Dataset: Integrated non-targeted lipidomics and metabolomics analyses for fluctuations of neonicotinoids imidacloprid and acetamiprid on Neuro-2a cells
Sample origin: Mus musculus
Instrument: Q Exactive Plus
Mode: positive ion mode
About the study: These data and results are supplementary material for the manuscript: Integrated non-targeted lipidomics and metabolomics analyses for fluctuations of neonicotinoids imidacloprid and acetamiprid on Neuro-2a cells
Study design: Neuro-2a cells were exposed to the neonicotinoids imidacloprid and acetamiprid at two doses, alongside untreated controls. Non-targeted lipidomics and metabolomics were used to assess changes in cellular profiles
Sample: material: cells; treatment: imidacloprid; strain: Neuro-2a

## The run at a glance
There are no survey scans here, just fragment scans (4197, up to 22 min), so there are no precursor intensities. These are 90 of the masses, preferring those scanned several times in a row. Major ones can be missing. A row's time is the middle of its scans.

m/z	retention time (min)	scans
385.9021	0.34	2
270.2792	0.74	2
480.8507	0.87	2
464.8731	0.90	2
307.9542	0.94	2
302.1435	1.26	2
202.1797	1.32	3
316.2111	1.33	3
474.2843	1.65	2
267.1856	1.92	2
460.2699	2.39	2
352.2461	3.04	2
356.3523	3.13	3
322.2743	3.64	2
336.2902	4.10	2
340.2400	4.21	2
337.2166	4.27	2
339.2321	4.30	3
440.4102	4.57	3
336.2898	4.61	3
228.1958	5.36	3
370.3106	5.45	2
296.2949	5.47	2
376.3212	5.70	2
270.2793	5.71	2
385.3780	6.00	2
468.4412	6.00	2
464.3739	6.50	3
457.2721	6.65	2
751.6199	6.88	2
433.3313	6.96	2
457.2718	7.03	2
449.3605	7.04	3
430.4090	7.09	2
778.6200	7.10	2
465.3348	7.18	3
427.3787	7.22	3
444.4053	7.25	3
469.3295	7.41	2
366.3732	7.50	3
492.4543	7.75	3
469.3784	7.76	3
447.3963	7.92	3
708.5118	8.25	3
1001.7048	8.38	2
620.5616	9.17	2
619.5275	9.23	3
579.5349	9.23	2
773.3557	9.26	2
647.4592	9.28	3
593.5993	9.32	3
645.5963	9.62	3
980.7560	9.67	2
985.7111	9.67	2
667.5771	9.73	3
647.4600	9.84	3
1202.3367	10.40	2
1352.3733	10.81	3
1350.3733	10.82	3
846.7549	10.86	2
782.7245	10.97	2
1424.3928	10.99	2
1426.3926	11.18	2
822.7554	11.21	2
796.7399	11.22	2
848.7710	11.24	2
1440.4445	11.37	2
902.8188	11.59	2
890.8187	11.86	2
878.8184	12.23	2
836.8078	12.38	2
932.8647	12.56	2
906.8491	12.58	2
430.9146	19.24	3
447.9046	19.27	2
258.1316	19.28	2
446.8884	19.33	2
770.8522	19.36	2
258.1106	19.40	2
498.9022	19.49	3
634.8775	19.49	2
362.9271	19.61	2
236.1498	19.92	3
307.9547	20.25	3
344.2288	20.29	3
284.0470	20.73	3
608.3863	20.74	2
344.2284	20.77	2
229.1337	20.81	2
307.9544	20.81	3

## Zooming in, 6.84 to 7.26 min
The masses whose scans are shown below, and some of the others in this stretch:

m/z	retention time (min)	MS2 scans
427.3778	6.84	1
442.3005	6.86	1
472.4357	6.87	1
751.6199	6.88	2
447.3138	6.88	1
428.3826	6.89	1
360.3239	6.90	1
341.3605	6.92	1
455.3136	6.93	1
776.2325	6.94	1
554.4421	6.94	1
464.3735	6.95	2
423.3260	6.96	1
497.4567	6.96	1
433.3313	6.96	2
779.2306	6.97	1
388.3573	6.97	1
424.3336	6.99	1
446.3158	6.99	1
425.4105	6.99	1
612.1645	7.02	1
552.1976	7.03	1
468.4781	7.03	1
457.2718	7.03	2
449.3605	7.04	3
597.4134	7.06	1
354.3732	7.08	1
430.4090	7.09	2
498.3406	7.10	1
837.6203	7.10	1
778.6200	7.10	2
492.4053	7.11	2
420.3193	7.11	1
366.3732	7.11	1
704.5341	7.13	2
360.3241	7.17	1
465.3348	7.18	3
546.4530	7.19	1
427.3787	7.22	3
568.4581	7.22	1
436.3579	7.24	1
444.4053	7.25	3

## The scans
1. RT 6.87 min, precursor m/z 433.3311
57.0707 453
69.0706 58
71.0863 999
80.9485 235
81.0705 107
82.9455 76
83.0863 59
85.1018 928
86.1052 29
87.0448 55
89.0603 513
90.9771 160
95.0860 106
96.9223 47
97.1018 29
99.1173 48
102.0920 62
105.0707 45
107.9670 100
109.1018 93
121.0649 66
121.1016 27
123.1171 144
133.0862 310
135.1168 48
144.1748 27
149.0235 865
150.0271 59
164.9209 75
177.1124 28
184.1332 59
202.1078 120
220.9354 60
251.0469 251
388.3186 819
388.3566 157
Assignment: Composition C27H45O4+; not identified further. Estimated probability 0.94.
Fragment ions: 57.0707 C4H9+; 69.0706 C5H9+; 71.0863 C5H11+; 81.0705 C6H9+; 83.0863 C6H11+; 85.1018 C6H13+; 87.0448 C4H7O2+; 95.0860 C7H11+; 99.1173 C7H15+; 105.0707 C8H9+; 109.1018 C8H13+; 121.0649 C8H9O+; 135.1168 C10H15+; 149.0235 C8H5O3+
Structure candidates for C27H44O4 [M+H]+, most likely first: CC(CC(=O)OCC=CCO)C1CCC2C3CCC4CC(O)CCC4(C)C3CCC12C: 6%; Isolithocholic acid, acetate-methyl ester, COC(=O)CCC(C)C1CCC2C3CCC4CC(OC(C)=O)CCC4(C)C3CCC12C: 5%; CCC(C)C1CCC2C3C(OC(C)=O)CC4CC(OC(C)=O)CCC4(C)C3CCC12C: 4%; not listed: 85%

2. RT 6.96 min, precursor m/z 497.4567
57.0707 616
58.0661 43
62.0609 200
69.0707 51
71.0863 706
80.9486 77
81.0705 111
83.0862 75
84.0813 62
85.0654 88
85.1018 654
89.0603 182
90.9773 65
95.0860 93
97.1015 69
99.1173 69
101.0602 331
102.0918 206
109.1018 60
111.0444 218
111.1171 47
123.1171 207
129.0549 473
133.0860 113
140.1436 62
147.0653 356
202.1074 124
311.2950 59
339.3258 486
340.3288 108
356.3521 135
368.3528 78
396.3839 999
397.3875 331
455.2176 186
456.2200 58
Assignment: Ion formula probably C31H61O4+. Estimated probability 0.53.
Fragment ions: 57.0707 C4H9+; 69.0707 C5H9+; 71.0863 C5H11+; 81.0705 C6H9+; 83.0862 C6H11+; 85.0654 C5H9O+; 85.1018 C6H13+; 95.0860 C7H11+; 97.1015 C7H13+; 99.1173 C7H15+; 101.0602 C5H9O2+; 109.1018 C8H13+; 111.0444 C6H7O2+; 111.1171 C8H15+; 129.0549 C6H9O3+; 147.0653 C6H11O4+; 311.2950 C20H39O2+; 339.3258 C22H43O2+

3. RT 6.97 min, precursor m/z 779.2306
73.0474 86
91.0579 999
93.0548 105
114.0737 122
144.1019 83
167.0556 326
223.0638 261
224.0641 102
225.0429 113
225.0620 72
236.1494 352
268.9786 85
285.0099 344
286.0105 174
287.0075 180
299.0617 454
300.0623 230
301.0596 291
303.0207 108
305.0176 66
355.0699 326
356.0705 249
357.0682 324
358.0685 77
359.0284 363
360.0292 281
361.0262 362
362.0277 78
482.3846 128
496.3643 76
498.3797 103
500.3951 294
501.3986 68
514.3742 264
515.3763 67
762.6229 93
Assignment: By mass alone: 93.0548 C3H9O3+.

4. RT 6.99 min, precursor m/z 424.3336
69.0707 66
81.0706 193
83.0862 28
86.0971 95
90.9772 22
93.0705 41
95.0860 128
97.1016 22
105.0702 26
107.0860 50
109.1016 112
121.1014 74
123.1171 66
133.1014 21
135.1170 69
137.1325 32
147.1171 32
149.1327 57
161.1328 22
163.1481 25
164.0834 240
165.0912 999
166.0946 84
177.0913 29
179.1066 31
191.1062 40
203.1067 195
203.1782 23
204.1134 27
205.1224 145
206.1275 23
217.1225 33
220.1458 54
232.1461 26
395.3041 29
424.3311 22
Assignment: Precursor ion composition C29H44O2+; no structure assigned.
Fragment ions: 69.0707 C5H9+; 81.0706 C6H9+; 93.0705 C7H9+; 95.0860 C7H11+; 107.0860 C8H11+; 109.1016 C8H13+; 121.1014 C9H13+; 135.1170 C10H15+; 149.1327 C11H17+; 164.0834 C10H12O2+•; 165.0912 C10H13O2+; 203.1067 C13H15O2+; 205.1224 C13H17O2+; 424.3311 precursor

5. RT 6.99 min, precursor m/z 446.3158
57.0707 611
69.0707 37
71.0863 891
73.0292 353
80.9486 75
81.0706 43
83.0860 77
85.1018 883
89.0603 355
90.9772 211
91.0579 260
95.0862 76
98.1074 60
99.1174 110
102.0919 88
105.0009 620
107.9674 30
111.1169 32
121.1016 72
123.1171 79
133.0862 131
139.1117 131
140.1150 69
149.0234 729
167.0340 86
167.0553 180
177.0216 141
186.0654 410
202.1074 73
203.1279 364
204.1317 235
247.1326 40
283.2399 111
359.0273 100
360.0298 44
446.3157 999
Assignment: By mass alone: 133.0862 C6H13O3+, 121.1016 C9H13+, 102.0919 C5H12NO+, 99.1174 C7H15+, 95.0862 C7H11+, 89.0603 C4H9O2+, 85.1018 C6H13+, 83.0860 C6H11+, 73.0292 C3H5O2+, 71.0863 C5H11+, 57.0707 C4H9+.

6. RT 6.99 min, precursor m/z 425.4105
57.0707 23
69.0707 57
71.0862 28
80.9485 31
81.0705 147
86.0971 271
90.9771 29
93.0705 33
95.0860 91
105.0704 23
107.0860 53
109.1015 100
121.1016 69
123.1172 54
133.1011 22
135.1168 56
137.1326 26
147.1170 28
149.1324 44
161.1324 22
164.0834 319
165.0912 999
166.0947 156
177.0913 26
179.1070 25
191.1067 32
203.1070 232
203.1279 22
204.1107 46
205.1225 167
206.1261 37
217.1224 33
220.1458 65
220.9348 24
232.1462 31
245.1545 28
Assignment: Candidate ion formulas, none certain: C26H53N2O2+, score 0.66. The first would be C26H52N2O2 as [M+H]+. If C26H53N2O2+: assigned ions: 165.0912 C10H13O2+, 149.1324 C11H17+, 135.1168 C10H15+, 121.1016 C9H13+, 109.1015 C8H13+, 107.0860 C8H11+, 95.0860 C7H11+, 86.0971 C5H12N+, 81.0705 C6H9+, 69.0707 C5H9+.

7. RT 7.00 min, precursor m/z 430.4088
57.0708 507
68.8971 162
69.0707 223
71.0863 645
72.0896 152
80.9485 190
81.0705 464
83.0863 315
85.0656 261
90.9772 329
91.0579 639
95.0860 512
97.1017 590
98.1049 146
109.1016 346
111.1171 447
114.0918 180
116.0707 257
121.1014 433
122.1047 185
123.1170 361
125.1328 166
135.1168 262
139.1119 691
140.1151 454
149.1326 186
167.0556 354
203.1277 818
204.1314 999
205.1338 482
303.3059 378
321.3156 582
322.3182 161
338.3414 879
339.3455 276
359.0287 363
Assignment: By mass alone: 149.1326 C11H17+, 135.1168 C10H15+, 125.1328 C9H17+, 121.1014 C9H13+, 116.0707 C5H10NO2+, 114.0918 C6H12NO+, 111.1171 C8H15+, 109.1016 C8H13+, 97.1017 C7H13+, 95.0860 C7H11+, 85.0656 C5H9O+, 83.0863 C6H11+, 81.0705 C6H9+, 71.0863 C5H11+, 69.0707 C5H9+, 57.0708 C4H9+.

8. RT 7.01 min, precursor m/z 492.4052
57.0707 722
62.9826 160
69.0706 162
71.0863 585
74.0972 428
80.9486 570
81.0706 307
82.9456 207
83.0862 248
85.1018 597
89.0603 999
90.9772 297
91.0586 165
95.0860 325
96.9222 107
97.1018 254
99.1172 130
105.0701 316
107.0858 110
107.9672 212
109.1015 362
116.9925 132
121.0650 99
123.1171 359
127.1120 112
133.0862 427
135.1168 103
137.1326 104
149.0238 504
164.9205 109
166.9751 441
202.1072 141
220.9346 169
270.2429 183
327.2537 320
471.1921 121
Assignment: By mass alone: 137.1326 C10H17+, 135.1168 C10H15+, 133.0862 C6H13O3+, 127.1120 C8H15O+, 121.0650 C8H9O+, 109.1015 C8H13+, 107.0858 C8H11+, 105.0701 C8H9+, 99.1172 C7H15+, 97.1018 C7H13+, 95.0860 C7H11+, 89.0603 C4H9O2+, 85.1018 C6H13+, 83.0862 C6H11+, 81.0706 C6H9+, 74.0972 C4H12N+, 71.0863 C5H11+, 69.0706 C5H9+, 57.0707 C4H9+.

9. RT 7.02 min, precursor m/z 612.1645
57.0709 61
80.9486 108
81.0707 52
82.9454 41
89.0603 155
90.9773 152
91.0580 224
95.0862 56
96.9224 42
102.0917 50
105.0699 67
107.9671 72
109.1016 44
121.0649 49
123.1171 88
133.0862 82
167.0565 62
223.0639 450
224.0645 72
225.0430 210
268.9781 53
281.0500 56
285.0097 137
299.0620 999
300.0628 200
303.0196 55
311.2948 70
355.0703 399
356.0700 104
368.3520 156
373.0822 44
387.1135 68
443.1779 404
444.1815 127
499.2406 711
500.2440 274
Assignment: Reads as siloxane background ion. Estimated probability 0.95.

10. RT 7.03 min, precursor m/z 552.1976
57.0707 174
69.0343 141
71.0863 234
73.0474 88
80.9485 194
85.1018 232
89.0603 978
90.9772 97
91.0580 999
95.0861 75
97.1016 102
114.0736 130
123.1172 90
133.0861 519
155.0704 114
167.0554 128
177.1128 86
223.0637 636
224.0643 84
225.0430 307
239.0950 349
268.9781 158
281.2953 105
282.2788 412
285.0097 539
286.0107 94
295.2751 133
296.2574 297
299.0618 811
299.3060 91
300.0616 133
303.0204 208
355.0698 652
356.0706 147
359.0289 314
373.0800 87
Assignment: By mass alone: 97.1016 C7H13+, 95.0861 C7H11+, 89.0603 C4H9O2+, 85.1018 C6H13+, 71.0863 C5H11+, 69.0343 C4H5O+, 57.0707 C4H9+.

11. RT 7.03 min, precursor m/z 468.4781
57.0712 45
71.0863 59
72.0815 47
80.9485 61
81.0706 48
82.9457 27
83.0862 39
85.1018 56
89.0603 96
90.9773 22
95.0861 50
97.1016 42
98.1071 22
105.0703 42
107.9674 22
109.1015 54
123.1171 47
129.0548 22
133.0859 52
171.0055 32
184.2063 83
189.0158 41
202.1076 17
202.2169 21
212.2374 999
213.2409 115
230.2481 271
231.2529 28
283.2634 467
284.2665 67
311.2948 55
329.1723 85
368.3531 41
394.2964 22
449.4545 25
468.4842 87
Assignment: Candidate ion formulas, none certain: C30H62NO2+, score 0.80. The first would be C30H61NO2 as [M+H]+. If C30H62NO2+: peaks explained: 368.3531 C23H46NO2+, 311.2948 C20H39O2+, 283.2634 C18H35O2+, 230.2481 C14H32NO+, 212.2374 C14H30N+, 184.2063 C12H26N+, 109.1015 C8H13+, 105.0703 C8H9+, 97.1016 C7H13+, 95.0861 C7H11+, 85.1018 C6H13+, 81.0706 C6H9+, 72.0815 C4H10N+, 71.0863 C5H11+.

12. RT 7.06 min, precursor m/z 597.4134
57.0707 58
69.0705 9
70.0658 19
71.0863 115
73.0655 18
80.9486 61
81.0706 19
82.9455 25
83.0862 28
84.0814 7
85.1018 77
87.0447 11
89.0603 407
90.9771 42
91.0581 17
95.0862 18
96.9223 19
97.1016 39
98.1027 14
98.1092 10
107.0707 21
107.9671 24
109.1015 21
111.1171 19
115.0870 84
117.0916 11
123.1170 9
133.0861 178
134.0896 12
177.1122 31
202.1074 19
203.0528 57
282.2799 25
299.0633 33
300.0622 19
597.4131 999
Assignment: Ion formula probably C35H58NaO6+. Estimated probability 0.62.
Fragment ions: 57.0707 C4H9+; 71.0863 C5H11+; 73.0655 C4H9O+; 81.0706 C6H9+; 83.0862 C6H11+; 85.1018 C6H13+; 95.0862 C7H11+; 97.1016 C7H13+; 107.0707 C4H11O3+; 109.1015 C8H13+; 111.1171 C8H15+; 203.0528 C6H12NaO6+; 597.4131 precursor
Structure candidates for C35H58O6 [M+Na]+, most likely first: Clerosterol glucoside, C=C(C)C(CC)CCC(C)C1CCC2C3CC=C4CC(OC5OC(CO)C(O)C(O)C5O)CCC4(C)C3CCC12C: 15%; not listed: 85%

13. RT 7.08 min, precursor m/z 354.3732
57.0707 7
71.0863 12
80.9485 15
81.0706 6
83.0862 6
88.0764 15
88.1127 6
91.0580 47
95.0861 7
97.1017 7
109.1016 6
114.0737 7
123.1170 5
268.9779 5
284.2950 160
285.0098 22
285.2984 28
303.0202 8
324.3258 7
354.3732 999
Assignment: Likely formula C23H47NO ([M+H]+, ion C23H48NO+). Estimated probability 0.99.
Fragment ions: 57.0707 C4H9+; 71.0863 C5H11+; 88.0764 C4H10NO+; 95.0861 C7H11+; 97.1017 C7H13+; 284.2950 C18H38NO+ loss of C5H10; 354.3732 precursor
Structure candidates for C23H47NO [M+H]+, most likely first: CCCCCCCCCCCCCCCCCC(=O)NCC(C)CC (in silico): 11%; amylamine-C18:0, CCCCCCCCCCCCCCCCCC(=O)NCCCCC: 3%; not listed: 86%

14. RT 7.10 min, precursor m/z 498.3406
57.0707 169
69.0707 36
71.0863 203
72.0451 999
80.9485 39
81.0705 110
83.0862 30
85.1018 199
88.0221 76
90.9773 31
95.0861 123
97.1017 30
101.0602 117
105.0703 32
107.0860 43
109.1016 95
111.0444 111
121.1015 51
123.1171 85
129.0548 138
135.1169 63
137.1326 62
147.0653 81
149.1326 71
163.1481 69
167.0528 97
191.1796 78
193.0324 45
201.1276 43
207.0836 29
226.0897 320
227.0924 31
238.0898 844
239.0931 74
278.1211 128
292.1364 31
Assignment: Ion formula probably C31H48NO2S+. Estimated probability 0.52.
Fragment ions: 57.0707 C4H9+; 71.0863 C5H11+; 72.0451 C3H6NO+; 81.0705 C6H9+; 85.1018 C6H13+; 88.0221 C3H6NS+; 95.0861 C7H11+; 101.0602 C5H9O2+; 107.0860 C8H11+; 109.1016 C8H13+; 111.0444 C6H7O2+; 121.1015 C9H13+; 135.1169 C10H15+; 137.1326 C10H17+; 149.1326 C11H17+; 163.1481 C12H19+; 167.0528 C9H11OS+; 191.1796 C14H23+; 193.0324 C10H9O2S+; 201.1276 C14H17O+; 226.0897 C11H16NO2S+; 238.0898 C12H16NO2S+; 278.1211 C15H20NO2S+

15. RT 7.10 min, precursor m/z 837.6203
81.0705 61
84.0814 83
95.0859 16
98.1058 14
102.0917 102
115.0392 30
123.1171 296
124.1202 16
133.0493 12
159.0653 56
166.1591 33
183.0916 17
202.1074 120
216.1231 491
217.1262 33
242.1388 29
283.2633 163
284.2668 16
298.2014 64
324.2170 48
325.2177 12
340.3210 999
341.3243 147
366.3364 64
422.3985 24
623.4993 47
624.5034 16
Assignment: By mass alone: 102.0917 C5H12NO+, 84.0814 C5H10N+, 81.0705 C6H9+.

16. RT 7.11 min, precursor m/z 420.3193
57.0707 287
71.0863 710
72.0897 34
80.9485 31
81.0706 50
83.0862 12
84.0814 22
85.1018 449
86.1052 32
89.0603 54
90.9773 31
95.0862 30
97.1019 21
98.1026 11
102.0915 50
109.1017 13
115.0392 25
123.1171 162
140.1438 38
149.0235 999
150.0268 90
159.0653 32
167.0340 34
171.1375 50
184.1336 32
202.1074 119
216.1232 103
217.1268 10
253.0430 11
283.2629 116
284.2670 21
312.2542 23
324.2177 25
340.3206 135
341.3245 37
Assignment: Tentatively Diisononyl phthalate, CC(C)CCCCCCOC(=O)c1ccccc1C(=O)OCCCCCCC(C)C or a related isomer (C26H42O4, [M+H]+). Estimated probability 0.51. Likely class: Benzene and substituted derivatives. The selected precursor is its M+1 isotope peak.

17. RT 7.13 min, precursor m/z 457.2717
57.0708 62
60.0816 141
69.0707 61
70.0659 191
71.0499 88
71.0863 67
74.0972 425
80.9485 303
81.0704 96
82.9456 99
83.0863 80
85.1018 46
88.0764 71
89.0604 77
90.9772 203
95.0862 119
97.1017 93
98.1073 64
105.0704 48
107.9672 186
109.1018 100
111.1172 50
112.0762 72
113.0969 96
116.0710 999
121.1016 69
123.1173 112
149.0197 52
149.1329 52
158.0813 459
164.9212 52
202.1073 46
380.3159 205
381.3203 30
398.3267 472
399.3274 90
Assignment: By mass alone: 149.1329 C11H17+, 121.1016 C9H13+, 116.0710 C5H10NO2+, 113.0969 C7H13O+, 112.0762 C6H10NO+, 109.1018 C8H13+, 97.1017 C7H13+, 95.0862 C7H11+, 89.0604 C4H9O2+, 88.0764 C4H10NO+, 83.0863 C6H11+, 81.0704 C6H9+, 74.0972 C4H12N+, 71.0863 C5H11+, 71.0499 C4H7O+, 70.0659 C4H8N+, 69.0707 C5H9+, 60.0816 C3H10N+.

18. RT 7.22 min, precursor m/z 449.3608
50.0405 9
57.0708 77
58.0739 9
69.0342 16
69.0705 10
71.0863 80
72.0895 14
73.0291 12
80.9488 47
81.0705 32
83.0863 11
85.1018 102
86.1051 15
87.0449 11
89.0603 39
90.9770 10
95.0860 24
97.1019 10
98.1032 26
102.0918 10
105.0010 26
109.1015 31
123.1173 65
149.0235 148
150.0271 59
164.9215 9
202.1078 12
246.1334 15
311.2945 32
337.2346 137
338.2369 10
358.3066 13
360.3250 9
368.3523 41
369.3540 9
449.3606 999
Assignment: Ion formula probably C26H50NaO4+.

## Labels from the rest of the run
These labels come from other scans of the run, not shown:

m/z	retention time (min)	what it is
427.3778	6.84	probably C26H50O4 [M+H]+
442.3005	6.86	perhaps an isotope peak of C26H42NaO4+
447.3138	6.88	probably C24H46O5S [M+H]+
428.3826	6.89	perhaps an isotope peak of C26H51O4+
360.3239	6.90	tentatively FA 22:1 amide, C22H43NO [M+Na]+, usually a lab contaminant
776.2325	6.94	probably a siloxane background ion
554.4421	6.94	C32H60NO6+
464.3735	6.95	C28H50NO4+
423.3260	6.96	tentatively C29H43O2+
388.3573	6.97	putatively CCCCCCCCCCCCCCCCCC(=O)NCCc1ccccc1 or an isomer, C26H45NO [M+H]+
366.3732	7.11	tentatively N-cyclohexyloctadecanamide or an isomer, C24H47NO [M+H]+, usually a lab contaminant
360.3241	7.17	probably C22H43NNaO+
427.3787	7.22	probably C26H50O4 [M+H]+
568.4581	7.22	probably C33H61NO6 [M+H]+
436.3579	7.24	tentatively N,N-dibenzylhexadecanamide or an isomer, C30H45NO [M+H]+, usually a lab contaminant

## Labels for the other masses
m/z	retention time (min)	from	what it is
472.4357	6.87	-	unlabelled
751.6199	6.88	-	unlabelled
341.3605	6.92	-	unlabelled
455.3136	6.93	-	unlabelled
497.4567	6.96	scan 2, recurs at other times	tentatively C31H61O4+ (perhaps background, or a peak's tail)
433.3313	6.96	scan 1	C27H45O4+
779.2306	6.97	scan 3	unlabelled
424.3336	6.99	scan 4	C29H44O2+
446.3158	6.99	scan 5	unlabelled
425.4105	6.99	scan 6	unlabelled
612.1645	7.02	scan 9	probably a siloxane background ion
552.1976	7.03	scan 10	unlabelled
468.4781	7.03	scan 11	unlabelled
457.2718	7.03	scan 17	unlabelled
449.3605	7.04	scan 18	tentatively C26H50NaO4+
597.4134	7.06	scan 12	tentatively C35H58NaO6+
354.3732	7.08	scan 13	probably C23H47NO [M+H]+
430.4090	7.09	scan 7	unlabelled
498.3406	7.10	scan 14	tentatively C31H48NO2S+
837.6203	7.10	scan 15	unlabelled
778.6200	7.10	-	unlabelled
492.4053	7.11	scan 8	unlabelled
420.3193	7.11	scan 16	perhaps an isotope peak of C26H43O4+
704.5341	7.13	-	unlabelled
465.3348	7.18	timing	probably [M+K]+ of the molecule that gives 427.3787 (C26H50O4)
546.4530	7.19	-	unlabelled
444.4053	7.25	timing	probably [M+NH4]+ of the molecule that gives 427.3787 (C26H50O4)

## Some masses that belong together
- At 7.22 min, 3 masses probably come from one molecule, C26H50O4: 427.3787 [M+H]+, 444.4053 [M+NH4]+ and 465.3348 [M+K]+.